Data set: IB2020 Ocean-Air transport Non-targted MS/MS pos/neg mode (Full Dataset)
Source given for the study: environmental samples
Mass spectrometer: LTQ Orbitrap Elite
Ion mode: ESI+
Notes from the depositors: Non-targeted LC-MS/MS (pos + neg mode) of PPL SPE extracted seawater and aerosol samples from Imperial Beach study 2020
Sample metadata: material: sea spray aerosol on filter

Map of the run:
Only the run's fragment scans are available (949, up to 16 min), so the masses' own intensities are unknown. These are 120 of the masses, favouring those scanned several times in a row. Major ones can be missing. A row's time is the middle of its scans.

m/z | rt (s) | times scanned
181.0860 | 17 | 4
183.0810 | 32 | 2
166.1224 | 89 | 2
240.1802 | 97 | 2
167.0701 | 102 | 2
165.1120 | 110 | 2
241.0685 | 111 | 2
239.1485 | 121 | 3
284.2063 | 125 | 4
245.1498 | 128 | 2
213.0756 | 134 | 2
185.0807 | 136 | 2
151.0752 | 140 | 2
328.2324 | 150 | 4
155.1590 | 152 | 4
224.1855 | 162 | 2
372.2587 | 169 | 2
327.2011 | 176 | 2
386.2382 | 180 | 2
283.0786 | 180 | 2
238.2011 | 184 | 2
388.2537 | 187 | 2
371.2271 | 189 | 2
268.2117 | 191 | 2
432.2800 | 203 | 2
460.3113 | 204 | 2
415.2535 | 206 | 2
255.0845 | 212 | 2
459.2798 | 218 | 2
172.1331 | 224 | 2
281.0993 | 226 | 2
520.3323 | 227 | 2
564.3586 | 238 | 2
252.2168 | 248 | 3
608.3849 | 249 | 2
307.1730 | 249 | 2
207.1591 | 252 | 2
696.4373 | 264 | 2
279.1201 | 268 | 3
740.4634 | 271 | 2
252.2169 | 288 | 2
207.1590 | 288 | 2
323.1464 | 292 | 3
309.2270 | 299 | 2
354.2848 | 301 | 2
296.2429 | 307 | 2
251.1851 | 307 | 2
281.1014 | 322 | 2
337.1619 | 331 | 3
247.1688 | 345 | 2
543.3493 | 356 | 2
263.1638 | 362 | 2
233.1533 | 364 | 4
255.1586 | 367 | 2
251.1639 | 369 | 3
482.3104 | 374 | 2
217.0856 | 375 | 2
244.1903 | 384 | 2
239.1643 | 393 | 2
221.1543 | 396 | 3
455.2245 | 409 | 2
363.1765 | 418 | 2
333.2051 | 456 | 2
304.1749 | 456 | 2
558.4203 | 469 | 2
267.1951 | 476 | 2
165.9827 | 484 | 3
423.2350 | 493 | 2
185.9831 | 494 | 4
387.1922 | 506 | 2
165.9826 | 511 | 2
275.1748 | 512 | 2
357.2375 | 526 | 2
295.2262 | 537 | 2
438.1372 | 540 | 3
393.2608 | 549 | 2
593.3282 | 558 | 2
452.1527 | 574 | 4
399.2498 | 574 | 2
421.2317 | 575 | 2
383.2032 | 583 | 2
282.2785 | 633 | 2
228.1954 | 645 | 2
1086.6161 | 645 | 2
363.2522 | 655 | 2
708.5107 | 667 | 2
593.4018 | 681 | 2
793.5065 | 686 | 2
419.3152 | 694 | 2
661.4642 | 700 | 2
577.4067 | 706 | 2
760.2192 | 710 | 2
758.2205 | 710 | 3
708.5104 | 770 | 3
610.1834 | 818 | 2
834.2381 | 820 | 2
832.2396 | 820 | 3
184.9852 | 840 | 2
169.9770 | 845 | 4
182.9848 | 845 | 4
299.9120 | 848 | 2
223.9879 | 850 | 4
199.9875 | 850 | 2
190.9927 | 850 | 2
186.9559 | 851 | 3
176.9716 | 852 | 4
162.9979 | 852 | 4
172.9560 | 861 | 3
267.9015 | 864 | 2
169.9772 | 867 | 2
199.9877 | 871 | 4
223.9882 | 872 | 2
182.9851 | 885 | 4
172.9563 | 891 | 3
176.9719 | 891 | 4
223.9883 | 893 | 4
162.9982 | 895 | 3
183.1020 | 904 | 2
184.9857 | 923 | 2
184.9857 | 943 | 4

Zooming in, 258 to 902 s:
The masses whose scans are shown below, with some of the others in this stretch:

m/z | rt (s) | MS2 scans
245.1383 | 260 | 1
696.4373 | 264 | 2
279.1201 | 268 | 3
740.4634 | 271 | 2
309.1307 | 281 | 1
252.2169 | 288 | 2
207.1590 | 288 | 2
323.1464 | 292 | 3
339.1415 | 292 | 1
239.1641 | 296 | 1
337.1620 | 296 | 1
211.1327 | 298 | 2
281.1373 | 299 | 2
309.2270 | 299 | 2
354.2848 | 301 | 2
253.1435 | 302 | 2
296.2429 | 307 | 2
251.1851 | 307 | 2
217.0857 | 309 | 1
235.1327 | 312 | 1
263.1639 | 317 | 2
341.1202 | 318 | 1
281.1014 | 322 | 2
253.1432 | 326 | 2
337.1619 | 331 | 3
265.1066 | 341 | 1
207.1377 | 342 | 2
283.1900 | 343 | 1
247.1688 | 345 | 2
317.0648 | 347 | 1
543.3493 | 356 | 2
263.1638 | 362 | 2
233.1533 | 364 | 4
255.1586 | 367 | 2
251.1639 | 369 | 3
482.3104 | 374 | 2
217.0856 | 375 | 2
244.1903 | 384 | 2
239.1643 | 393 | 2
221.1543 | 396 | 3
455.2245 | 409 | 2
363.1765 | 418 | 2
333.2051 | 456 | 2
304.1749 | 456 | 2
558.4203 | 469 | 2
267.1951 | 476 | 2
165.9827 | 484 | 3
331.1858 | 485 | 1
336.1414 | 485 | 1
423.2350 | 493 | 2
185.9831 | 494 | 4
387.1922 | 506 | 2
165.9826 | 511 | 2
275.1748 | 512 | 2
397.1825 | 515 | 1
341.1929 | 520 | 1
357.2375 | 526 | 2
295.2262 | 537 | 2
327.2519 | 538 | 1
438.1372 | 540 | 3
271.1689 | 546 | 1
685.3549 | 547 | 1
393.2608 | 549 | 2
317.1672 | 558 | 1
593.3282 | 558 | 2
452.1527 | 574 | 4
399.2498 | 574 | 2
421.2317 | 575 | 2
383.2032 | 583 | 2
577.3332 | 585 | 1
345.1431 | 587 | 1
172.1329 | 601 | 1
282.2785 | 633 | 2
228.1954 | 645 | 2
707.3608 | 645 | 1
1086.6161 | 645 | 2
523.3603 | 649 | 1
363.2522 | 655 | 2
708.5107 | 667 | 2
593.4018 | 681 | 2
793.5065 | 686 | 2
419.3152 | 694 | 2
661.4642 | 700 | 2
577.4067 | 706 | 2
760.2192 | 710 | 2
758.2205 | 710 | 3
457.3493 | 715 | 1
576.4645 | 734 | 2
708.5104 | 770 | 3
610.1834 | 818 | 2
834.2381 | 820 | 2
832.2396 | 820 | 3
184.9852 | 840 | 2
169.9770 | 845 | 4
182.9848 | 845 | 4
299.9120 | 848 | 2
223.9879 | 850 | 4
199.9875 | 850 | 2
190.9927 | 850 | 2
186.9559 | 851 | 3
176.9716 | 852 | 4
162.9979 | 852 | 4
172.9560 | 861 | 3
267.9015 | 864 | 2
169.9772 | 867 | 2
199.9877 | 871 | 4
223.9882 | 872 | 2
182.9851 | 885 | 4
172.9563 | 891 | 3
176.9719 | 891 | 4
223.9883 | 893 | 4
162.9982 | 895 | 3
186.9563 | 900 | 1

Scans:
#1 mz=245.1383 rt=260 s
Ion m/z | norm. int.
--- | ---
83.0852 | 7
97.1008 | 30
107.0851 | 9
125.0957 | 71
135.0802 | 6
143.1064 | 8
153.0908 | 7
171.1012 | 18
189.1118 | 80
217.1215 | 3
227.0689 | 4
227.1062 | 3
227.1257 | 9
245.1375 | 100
Peaks explained: 189.1118 C9H17O4+, 171.1012 C9H15O3+, 125.0957 C8H13O+, 107.0851 C8H11+, 97.1008 C7H13+, 83.0852 C6H11+. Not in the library, but it fragments like Diethyl 2-methyl-3-oxosuccinate (CCOC(=O)C(=O)C(C)C(=O)OCC) offset by +42.0470 = +C3H6. Ion C12H21O5+, neutral C12H20O5. The formula is firmer than the structure.

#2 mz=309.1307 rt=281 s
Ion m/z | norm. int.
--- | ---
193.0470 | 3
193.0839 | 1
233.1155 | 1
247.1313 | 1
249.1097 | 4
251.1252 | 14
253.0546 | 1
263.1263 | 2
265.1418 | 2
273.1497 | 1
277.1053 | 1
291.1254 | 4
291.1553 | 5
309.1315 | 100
Losses from the precursor: CO2 to 265.1418, CH2O2 to 263.1263, C2H4O2 to 249.1097. Fragment formulas: 251.1252 C12H20NaO4+, 249.1097 C12H18NaO4+, 193.0470 C8H10NaO4+. C14H22NaO6+; most likely C14H22O6 as [M+Na]+. No structure assigned.

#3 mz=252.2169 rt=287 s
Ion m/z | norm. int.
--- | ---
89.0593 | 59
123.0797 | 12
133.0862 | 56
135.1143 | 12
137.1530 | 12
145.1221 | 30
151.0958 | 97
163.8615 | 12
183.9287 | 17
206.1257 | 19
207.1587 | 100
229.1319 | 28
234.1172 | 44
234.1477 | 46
Losses from the precursor: C2H7N to 207.1587. C12H30NO4+; most likely C12H26O4 as [M+NH4]+. No structure assigned. A better scan would help confirm this.

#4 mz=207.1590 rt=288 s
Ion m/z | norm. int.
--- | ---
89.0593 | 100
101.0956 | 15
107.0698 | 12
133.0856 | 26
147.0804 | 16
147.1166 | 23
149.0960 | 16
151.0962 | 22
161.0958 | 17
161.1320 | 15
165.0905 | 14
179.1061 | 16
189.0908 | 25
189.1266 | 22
Losses from the precursor: C4H8 to 151.0962. Fragments: 133.0856 C6H13O3+, 89.0593 C4H9O2+. [M+H]+ of C10H22O4; best candidate, uncertain: Triethylene glycol monobutyl ether, CCCCOCCOCCOCCO.
Structure candidates for C10H22O4 [M+H]+, most likely first: 0.64 Triethylene glycol monobutyl ether, CCCCOCCOCCOCCO; 0.36 other

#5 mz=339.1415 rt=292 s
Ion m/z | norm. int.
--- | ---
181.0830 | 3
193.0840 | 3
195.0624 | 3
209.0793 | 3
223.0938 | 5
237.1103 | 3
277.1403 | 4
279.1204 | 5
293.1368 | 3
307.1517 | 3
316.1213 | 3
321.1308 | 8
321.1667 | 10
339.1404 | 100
Losses from the precursor: H2O to 321.1308, CH2O2 to 293.1368, C2H4O2 to 279.1204, C6H10O4 to 193.0840. Fragments: 321.1308 C15H22NaO6+, 279.1204 C13H20NaO5+, 277.1403 C14H22NaO4+, 223.0938 C10H16NaO4+, 195.0624 C8H12NaO4+, 181.0830 C8H14NaO3+. C15H24NaO7+; most likely C15H24O7 as [M+Na]+. No structure assigned.

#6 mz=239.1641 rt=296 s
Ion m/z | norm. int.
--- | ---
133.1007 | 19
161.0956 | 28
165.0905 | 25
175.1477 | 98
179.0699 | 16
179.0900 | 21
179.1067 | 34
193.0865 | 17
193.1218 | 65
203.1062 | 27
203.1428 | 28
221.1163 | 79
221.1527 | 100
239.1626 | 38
Assigned ions: 221.1527 C14H21O2+, 193.1218 C12H17O2+, 175.1477 C13H19+. C14H23O3+; most likely C14H22O3 as [M+H]+. No structure assigned.

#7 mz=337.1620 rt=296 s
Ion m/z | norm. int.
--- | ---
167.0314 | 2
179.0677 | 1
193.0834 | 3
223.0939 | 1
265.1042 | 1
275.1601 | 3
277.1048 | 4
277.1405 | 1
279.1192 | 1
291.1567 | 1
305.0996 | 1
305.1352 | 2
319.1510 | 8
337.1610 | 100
Losses from the precursor: H2O to 319.1510, CH4O to 305.1352, CH2O2 to 291.1567, C2H4O2 to 277.1405. C16H26NaO6+; most likely C16H26O6 as [M+Na]+. No structure assigned. A better scan would help confirm this.

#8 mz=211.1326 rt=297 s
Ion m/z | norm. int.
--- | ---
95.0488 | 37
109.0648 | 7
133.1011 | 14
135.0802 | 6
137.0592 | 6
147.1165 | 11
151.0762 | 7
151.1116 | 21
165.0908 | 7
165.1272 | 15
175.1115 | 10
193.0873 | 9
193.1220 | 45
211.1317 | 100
Fragments: 193.1220 C12H17O2+, 95.0488 C6H7O+. C12H19O3+; most likely C12H18O3 as [M+H]+. No structure assigned.

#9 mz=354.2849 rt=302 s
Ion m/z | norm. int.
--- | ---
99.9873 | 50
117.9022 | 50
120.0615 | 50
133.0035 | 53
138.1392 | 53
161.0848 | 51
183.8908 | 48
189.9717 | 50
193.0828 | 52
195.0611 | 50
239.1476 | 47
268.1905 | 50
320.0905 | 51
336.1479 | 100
Composition C17H40NO6+; not identified further. A better scan would help confirm this.

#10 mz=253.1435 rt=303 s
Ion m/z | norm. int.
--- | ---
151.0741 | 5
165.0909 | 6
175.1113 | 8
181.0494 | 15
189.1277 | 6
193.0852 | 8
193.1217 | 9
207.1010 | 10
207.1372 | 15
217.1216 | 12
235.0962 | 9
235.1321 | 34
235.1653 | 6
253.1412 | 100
Assigned product ions: 235.1321 C14H19O3+, 217.1216 C14H17O2+, 207.1372 C13H19O2+, 181.0494 C9H9O4+. C14H21O4+; most likely C14H20O4 as [M+H]+. No structure assigned.

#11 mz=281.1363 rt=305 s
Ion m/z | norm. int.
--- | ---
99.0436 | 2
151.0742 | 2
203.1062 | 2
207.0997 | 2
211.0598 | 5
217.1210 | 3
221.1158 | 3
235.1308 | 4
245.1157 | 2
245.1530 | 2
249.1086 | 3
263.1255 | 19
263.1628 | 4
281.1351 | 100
Losses from the precursor: H2O to 263.1255, CH2O2 to 235.1308, C2H4O2 to 221.1158, CH2O2 + H2O to 217.1210. Best ion formula, uncertain: C13H22NaO5+. A better scan would help confirm this.

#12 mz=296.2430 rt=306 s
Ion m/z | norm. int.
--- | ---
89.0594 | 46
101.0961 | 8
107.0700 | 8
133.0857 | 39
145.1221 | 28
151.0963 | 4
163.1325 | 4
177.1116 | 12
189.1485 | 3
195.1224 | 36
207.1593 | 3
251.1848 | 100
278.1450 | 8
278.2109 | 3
Peaks explained: 251.1848 C12H27O5+, 89.0594 C4H9O2+. C14H34NO5+; most likely C14H30O5 as [M+NH4]+. No structure assigned.
Structure candidates for C14H30O5 [M+NH4]+, most likely first: 0.36 1-[2-[2-[2-(2-ethoxyethoxy)ethoxy]ethoxy]ethoxy]butane, CCCCOCCOCCOCCOCCOCC; 0.64 other

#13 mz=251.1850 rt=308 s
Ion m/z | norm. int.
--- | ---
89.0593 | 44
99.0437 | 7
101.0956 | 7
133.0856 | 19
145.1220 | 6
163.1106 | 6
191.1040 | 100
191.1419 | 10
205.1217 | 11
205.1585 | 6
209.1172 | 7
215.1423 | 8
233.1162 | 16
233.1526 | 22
Composition C12H27O5+; not identified further. A better scan would help confirm this.

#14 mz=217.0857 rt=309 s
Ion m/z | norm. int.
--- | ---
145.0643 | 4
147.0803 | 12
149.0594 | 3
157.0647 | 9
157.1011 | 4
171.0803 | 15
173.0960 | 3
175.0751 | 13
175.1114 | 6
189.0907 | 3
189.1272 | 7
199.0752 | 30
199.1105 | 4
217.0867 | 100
Peaks explained: 199.0752 C13H11O2+, 175.0751 C11H11O2+, 171.0803 C12H11O+, 157.0647 C11H9O+, 147.0803 C10H11O+, 145.0643 C10H9O+. Composition C13H13O3+; not identified further.

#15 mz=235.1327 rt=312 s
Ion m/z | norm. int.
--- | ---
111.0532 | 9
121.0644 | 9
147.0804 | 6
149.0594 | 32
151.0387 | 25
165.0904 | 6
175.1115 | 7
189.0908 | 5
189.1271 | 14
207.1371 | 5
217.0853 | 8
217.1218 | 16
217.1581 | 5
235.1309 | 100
Composition C14H19O3+; not identified further.

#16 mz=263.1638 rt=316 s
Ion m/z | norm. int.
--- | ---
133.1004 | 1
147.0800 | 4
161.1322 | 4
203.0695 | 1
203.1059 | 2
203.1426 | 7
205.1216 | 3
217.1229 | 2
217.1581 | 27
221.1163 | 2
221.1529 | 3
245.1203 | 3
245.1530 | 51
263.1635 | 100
Fragment formulas: 245.1530 C16H21O2+, 217.1581 C15H21O+. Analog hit: Terrecyclic Acid | C=C1C(=O)CC2C3CCC(C(=O)O)C12CC3(C)C | [M+H]+ | delta +14.0157 | +CH2. So [M+H]+ of C16H22O3. Treat the relationship as a lead only.

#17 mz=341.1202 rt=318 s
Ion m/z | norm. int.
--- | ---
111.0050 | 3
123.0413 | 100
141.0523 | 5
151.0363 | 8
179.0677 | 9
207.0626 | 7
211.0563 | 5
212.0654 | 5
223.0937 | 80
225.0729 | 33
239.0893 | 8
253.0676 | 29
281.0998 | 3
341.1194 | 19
Fragments: 253.0676 C10H14NaO6+, 239.0893 C10H16NaO5+, 225.0729 C9H14NaO5+, 223.0937 C10H16NaO4+, 179.0677 C8H12NaO3+, 123.0413 C5H8NaO2+. C14H22NaO8+; most likely C14H22O8 as [M+Na]+. No structure assigned.

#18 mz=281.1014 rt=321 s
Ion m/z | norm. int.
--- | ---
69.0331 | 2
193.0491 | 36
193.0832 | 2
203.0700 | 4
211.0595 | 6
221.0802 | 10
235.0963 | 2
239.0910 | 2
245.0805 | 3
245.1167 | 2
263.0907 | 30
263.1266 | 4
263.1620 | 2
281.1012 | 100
Assigned ions: 263.0907 C14H15O5+, 193.0491 C10H9O4+. C14H17O6+; most likely C14H16O6 as [M+H]+. No structure assigned.

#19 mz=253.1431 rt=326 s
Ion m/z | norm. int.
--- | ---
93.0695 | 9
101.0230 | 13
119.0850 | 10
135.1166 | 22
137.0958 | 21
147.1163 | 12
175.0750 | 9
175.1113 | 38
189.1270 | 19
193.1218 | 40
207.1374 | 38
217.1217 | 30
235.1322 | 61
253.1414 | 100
Assigned product ions: 235.1322 C14H19O3+, 217.1217 C14H17O2+, 207.1374 C13H19O2+, 193.1218 C12H17O2+, 175.1113 C12H15O+, 135.1166 C10H15+. C14H21O4+; most likely C14H20O4 as [M+H]+. No structure assigned.

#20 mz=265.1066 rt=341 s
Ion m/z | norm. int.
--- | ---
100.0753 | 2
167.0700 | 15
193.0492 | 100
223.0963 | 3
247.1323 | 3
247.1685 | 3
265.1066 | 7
Fragment formulas: 193.0492 C10H9O4+, 167.0700 C9H11O3+. Composition C14H17O5+; not identified further.

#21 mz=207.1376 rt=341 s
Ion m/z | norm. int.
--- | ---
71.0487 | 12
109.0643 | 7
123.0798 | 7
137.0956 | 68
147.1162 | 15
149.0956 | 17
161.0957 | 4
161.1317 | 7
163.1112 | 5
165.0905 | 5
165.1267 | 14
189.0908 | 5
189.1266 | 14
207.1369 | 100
Fragments: 149.0956 C10H13O+, 147.1162 C11H15+, 137.0956 C9H13O+. Composition C13H19O2+; not identified further.

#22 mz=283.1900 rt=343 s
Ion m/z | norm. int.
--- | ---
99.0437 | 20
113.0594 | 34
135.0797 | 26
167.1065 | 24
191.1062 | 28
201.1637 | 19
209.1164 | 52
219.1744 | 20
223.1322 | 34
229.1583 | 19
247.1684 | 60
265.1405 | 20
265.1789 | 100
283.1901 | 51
Fragments: 265.1789 C16H25O3+, 247.1684 C16H23O2+. Composition C16H27O4+; not identified further.

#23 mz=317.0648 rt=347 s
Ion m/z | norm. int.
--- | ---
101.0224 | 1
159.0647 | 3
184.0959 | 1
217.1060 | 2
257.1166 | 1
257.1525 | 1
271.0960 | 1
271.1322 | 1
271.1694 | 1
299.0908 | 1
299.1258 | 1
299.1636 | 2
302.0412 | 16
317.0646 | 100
Composition C16H13O7+; not identified further.

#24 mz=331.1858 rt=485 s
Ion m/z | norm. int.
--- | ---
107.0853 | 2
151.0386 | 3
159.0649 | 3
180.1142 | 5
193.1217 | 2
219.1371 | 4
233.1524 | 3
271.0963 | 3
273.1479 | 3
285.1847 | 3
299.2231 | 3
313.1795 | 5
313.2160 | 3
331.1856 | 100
Best ion formula, uncertain: C18H28NaO4+. A better scan would help confirm this.

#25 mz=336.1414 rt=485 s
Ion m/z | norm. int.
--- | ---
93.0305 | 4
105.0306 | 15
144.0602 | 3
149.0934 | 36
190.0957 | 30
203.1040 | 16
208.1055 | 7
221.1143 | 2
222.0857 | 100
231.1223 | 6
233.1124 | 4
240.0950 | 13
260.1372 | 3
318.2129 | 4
Formula candidates: C15H23NNaO6+, score 0.13.

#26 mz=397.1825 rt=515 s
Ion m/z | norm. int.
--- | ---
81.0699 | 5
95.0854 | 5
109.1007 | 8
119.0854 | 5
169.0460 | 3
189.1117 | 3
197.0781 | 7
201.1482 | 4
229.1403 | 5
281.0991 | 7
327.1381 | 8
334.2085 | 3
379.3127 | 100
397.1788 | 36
Assigned ions: 281.0991 C12H18NaO6+, 197.0781 C8H14NaO4+, 109.1007 C8H13+, 81.0699 C6H9+. Best ion formula, uncertain: C18H30NaO8+.

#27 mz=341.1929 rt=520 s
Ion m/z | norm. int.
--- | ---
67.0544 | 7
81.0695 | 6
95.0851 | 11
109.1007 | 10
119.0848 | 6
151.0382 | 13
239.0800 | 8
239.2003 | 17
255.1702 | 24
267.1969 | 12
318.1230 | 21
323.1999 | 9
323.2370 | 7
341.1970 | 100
Small ions: 119.0848 C9H11+, 109.1007 C8H13+, 95.0851 C7H11+, 81.0695 C6H9+, 67.0544 C5H7+.

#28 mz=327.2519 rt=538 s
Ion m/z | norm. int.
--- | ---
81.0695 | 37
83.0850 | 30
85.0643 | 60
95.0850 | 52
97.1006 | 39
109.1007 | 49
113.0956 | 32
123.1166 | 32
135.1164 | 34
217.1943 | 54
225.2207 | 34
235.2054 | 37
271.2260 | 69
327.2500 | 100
Composition C19H35O4+; not identified further. A better scan would help confirm this.

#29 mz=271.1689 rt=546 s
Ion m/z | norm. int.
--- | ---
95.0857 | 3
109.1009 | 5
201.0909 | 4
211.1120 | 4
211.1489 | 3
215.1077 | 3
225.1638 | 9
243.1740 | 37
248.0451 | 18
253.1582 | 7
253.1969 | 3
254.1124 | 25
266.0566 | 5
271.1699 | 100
Losses from the precursor: H2O to 253.1582, CO to 243.1740, CH2O2 to 225.1638. Best ion formula, uncertain: C18H23O2+. Possibly formed in the source.

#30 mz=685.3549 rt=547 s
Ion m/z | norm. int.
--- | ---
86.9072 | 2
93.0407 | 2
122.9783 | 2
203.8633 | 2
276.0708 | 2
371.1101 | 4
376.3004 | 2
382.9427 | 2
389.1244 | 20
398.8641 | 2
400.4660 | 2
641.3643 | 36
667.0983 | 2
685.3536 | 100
Losses from the precursor: CO2 to 641.3643. Best ion formula, uncertain: C36H54NaO11+.

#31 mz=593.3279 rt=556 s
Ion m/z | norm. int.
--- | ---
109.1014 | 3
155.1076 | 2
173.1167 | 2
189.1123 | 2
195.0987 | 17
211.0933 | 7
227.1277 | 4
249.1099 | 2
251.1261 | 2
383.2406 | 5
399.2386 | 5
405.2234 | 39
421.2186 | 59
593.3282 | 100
Fragments: 421.2186 C21H34NaO7+, 405.2234 C21H34NaO6+, 211.0933 C9H16NaO4+, 195.0987 C9H16NaO3+. Best ion formula, uncertain: C30H50NaO10+.

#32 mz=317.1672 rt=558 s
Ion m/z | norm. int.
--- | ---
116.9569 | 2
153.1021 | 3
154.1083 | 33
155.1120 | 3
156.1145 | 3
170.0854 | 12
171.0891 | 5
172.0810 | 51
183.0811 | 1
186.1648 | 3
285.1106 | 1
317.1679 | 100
Small ions: 154.1083 C6H12N5+, 153.1021 C8H13N2O+.

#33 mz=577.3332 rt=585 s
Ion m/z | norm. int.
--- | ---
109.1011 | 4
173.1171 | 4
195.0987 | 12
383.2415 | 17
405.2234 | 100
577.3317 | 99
Best ion formula, uncertain: C30H50NaO9+.

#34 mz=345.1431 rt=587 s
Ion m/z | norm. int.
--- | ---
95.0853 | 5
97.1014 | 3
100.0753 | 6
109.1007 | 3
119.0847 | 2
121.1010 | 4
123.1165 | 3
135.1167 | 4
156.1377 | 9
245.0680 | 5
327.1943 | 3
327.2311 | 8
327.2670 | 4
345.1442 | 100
Small ions: 156.1377 C9H18NO+, 135.1167 C10H15+, 121.1010 C9H13+, 100.0753 C5H10NO+, 95.0853 C7H11+.

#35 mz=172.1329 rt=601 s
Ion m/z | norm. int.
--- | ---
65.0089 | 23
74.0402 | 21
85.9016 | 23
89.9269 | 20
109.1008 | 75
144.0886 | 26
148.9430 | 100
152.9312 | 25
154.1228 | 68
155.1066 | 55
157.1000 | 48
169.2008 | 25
Losses from the precursor: NH3 to 155.1066, H2O to 154.1228. Peaks explained: 154.1228 C9H16NO+, 109.1008 C8H13+. C9H18NO2+; most likely C9H17NO2 as [M+H]+. No structure assigned.

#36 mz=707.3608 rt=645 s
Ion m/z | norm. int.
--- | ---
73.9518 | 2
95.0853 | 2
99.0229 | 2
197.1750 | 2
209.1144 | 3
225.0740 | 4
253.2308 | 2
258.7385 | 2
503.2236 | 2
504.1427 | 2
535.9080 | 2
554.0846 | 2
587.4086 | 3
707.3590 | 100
Best ion formula, uncertain: C35H56NaO13+.

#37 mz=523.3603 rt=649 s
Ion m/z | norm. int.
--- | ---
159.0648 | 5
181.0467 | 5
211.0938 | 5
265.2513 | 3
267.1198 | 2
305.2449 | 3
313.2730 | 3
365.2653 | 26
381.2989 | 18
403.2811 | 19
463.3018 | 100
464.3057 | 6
Formula candidates: C28H52NaO7+, score 0.15.

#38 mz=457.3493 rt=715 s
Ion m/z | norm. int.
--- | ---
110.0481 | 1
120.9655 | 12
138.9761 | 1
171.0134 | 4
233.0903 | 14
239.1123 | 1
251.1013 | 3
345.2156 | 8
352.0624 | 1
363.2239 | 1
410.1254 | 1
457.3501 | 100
Best ion formula, uncertain: C24H50NaO6+. Another ion of the same compound would help confirm this.

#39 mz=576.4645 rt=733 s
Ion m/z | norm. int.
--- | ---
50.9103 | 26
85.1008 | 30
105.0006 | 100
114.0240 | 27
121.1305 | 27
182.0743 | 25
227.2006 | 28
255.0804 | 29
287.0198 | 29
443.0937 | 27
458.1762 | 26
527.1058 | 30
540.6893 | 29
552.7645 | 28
Peaks explained: 105.0006 C3H5O2S+, 85.1008 C6H13+. Best ion formula, uncertain: C32H66NO5S+.

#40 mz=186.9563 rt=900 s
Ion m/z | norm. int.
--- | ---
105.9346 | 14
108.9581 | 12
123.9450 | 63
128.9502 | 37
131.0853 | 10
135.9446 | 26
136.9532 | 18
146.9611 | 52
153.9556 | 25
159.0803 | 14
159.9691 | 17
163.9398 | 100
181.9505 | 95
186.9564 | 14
Reads as inorganic or metal-containing ion.

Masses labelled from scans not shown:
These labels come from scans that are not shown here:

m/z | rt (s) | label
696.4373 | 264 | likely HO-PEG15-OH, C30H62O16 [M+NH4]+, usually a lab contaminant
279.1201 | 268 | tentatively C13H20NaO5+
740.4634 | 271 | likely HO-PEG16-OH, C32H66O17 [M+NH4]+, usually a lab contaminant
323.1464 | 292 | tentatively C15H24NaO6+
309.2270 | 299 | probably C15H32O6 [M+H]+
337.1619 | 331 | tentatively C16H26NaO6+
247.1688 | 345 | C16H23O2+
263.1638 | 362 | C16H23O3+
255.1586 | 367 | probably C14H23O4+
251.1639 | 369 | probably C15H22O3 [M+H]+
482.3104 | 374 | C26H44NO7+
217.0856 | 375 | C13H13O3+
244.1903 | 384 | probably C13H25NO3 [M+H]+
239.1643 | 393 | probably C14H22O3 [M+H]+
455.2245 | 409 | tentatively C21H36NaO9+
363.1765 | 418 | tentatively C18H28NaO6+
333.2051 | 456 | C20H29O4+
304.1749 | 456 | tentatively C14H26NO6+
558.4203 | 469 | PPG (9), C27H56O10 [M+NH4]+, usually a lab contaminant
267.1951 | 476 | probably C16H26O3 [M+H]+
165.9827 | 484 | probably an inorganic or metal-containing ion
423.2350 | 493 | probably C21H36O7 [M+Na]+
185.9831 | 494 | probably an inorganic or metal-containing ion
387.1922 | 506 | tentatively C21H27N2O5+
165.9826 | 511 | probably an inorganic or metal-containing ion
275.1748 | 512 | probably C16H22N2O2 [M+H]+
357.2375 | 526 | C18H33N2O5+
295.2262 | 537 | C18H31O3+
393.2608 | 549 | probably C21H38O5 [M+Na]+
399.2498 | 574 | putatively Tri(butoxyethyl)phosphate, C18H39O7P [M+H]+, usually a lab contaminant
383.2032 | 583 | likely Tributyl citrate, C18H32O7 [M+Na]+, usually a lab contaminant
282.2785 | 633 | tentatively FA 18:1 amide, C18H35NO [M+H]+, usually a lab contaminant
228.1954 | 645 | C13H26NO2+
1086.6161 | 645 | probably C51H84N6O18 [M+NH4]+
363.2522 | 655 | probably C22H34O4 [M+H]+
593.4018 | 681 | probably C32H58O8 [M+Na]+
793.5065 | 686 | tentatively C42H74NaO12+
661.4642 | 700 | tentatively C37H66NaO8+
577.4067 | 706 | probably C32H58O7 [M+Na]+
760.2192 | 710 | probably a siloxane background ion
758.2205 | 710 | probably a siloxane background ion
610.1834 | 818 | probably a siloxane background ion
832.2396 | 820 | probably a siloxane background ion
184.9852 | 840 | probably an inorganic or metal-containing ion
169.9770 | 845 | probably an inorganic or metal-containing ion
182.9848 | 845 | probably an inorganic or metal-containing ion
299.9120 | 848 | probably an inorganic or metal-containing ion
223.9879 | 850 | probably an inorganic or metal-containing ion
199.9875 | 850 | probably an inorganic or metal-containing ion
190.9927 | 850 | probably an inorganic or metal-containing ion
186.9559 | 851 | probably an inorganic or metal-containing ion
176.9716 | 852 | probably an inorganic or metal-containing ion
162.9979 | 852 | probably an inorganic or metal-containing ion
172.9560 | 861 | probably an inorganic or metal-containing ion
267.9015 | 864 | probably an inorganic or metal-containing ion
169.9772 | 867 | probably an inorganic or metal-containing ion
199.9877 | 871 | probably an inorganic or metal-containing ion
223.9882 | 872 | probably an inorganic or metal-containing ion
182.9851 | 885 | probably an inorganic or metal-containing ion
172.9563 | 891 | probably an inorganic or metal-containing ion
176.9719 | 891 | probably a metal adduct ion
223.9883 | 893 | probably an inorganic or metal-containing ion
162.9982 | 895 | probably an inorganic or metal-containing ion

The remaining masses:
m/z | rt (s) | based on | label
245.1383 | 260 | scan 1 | C12H21O5+
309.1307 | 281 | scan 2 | probably C14H22O6 [M+Na]+
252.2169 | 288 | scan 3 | probably C12H26O4 [M+NH4]+
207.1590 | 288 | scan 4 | tentatively Triethylene glycol monobutyl ether, C10H22O4 [M+H]+, usually a lab contaminant
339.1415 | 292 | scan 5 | probably C15H24O7 [M+Na]+
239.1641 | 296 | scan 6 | probably C14H22O3 [M+H]+
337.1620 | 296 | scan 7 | probably C16H26O6 [M+Na]+
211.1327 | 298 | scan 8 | probably C12H18O3 [M+H]+
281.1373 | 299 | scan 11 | tentatively C13H22NaO5+
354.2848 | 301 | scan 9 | probably C17H40NO6+
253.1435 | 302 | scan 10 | probably C14H20O4 [M+H]+
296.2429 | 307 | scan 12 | probably C14H30O5 [M+NH4]+
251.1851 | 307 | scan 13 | probably C12H27O5+
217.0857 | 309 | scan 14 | C13H13O3+
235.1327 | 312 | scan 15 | C14H19O3+
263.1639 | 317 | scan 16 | probably C16H22O3 [M+H]+
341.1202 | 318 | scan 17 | probably C14H22O8 [M+Na]+
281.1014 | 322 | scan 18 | probably C14H16O6 [M+H]+
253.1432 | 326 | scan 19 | probably C14H20O4 [M+H]+
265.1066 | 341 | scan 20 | C14H17O5+
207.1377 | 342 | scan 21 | C13H19O2+
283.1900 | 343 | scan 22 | C16H27O4+
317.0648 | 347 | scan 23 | C16H13O7+
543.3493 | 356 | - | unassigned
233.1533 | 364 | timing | probably [M+H-H2O]+ of the molecule that gives 251.1639 (C15H22O3)
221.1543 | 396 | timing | probably [M+H-H2O]+ of the molecule that gives 239.1643 (C14H22O3)
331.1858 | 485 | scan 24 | tentatively C18H28NaO4+
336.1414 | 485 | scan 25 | unassigned
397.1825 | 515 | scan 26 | tentatively C18H30NaO8+
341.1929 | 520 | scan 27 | unassigned
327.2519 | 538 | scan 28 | probably C19H35O4+
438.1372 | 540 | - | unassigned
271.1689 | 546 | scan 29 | tentatively C18H23O2+
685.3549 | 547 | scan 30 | tentatively C36H54NaO11+
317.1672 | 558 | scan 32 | unassigned
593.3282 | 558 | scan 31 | tentatively C30H50NaO10+
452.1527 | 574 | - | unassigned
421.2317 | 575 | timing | probably [M+Na]+ of the molecule that gives 399.2498 (putatively Tri(butoxyethyl)phosphate), usually a lab contaminant
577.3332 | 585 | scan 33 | tentatively C30H50NaO9+
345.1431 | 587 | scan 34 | unassigned
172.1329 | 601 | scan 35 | probably C9H17NO2 [M+H]+
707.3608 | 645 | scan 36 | tentatively C35H56NaO13+
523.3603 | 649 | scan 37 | unassigned
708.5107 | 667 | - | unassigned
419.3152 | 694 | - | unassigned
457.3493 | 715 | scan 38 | tentatively C24H50NaO6+
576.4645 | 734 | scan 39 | tentatively C32H66NO5S+
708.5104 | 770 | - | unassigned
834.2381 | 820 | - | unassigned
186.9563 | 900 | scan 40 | probably an inorganic or metal-containing ion

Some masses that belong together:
- At 369 s, 2 masses probably come from one molecule, C15H22O3: 251.1639 [M+H]+ and 233.1533 [M+H-H2O]+.
- At 393 s, 2 masses probably come from one molecule, C14H22O3: 239.1643 [M+H]+ and 221.1543 [M+H-H2O]+.
- At 574 s, 2 masses probably come from one molecule, putatively Tri(butoxyethyl)phosphate (C18H39O7P), usually a lab contaminant: 399.2498 [M+H]+ and 421.2317 [M+Na]+.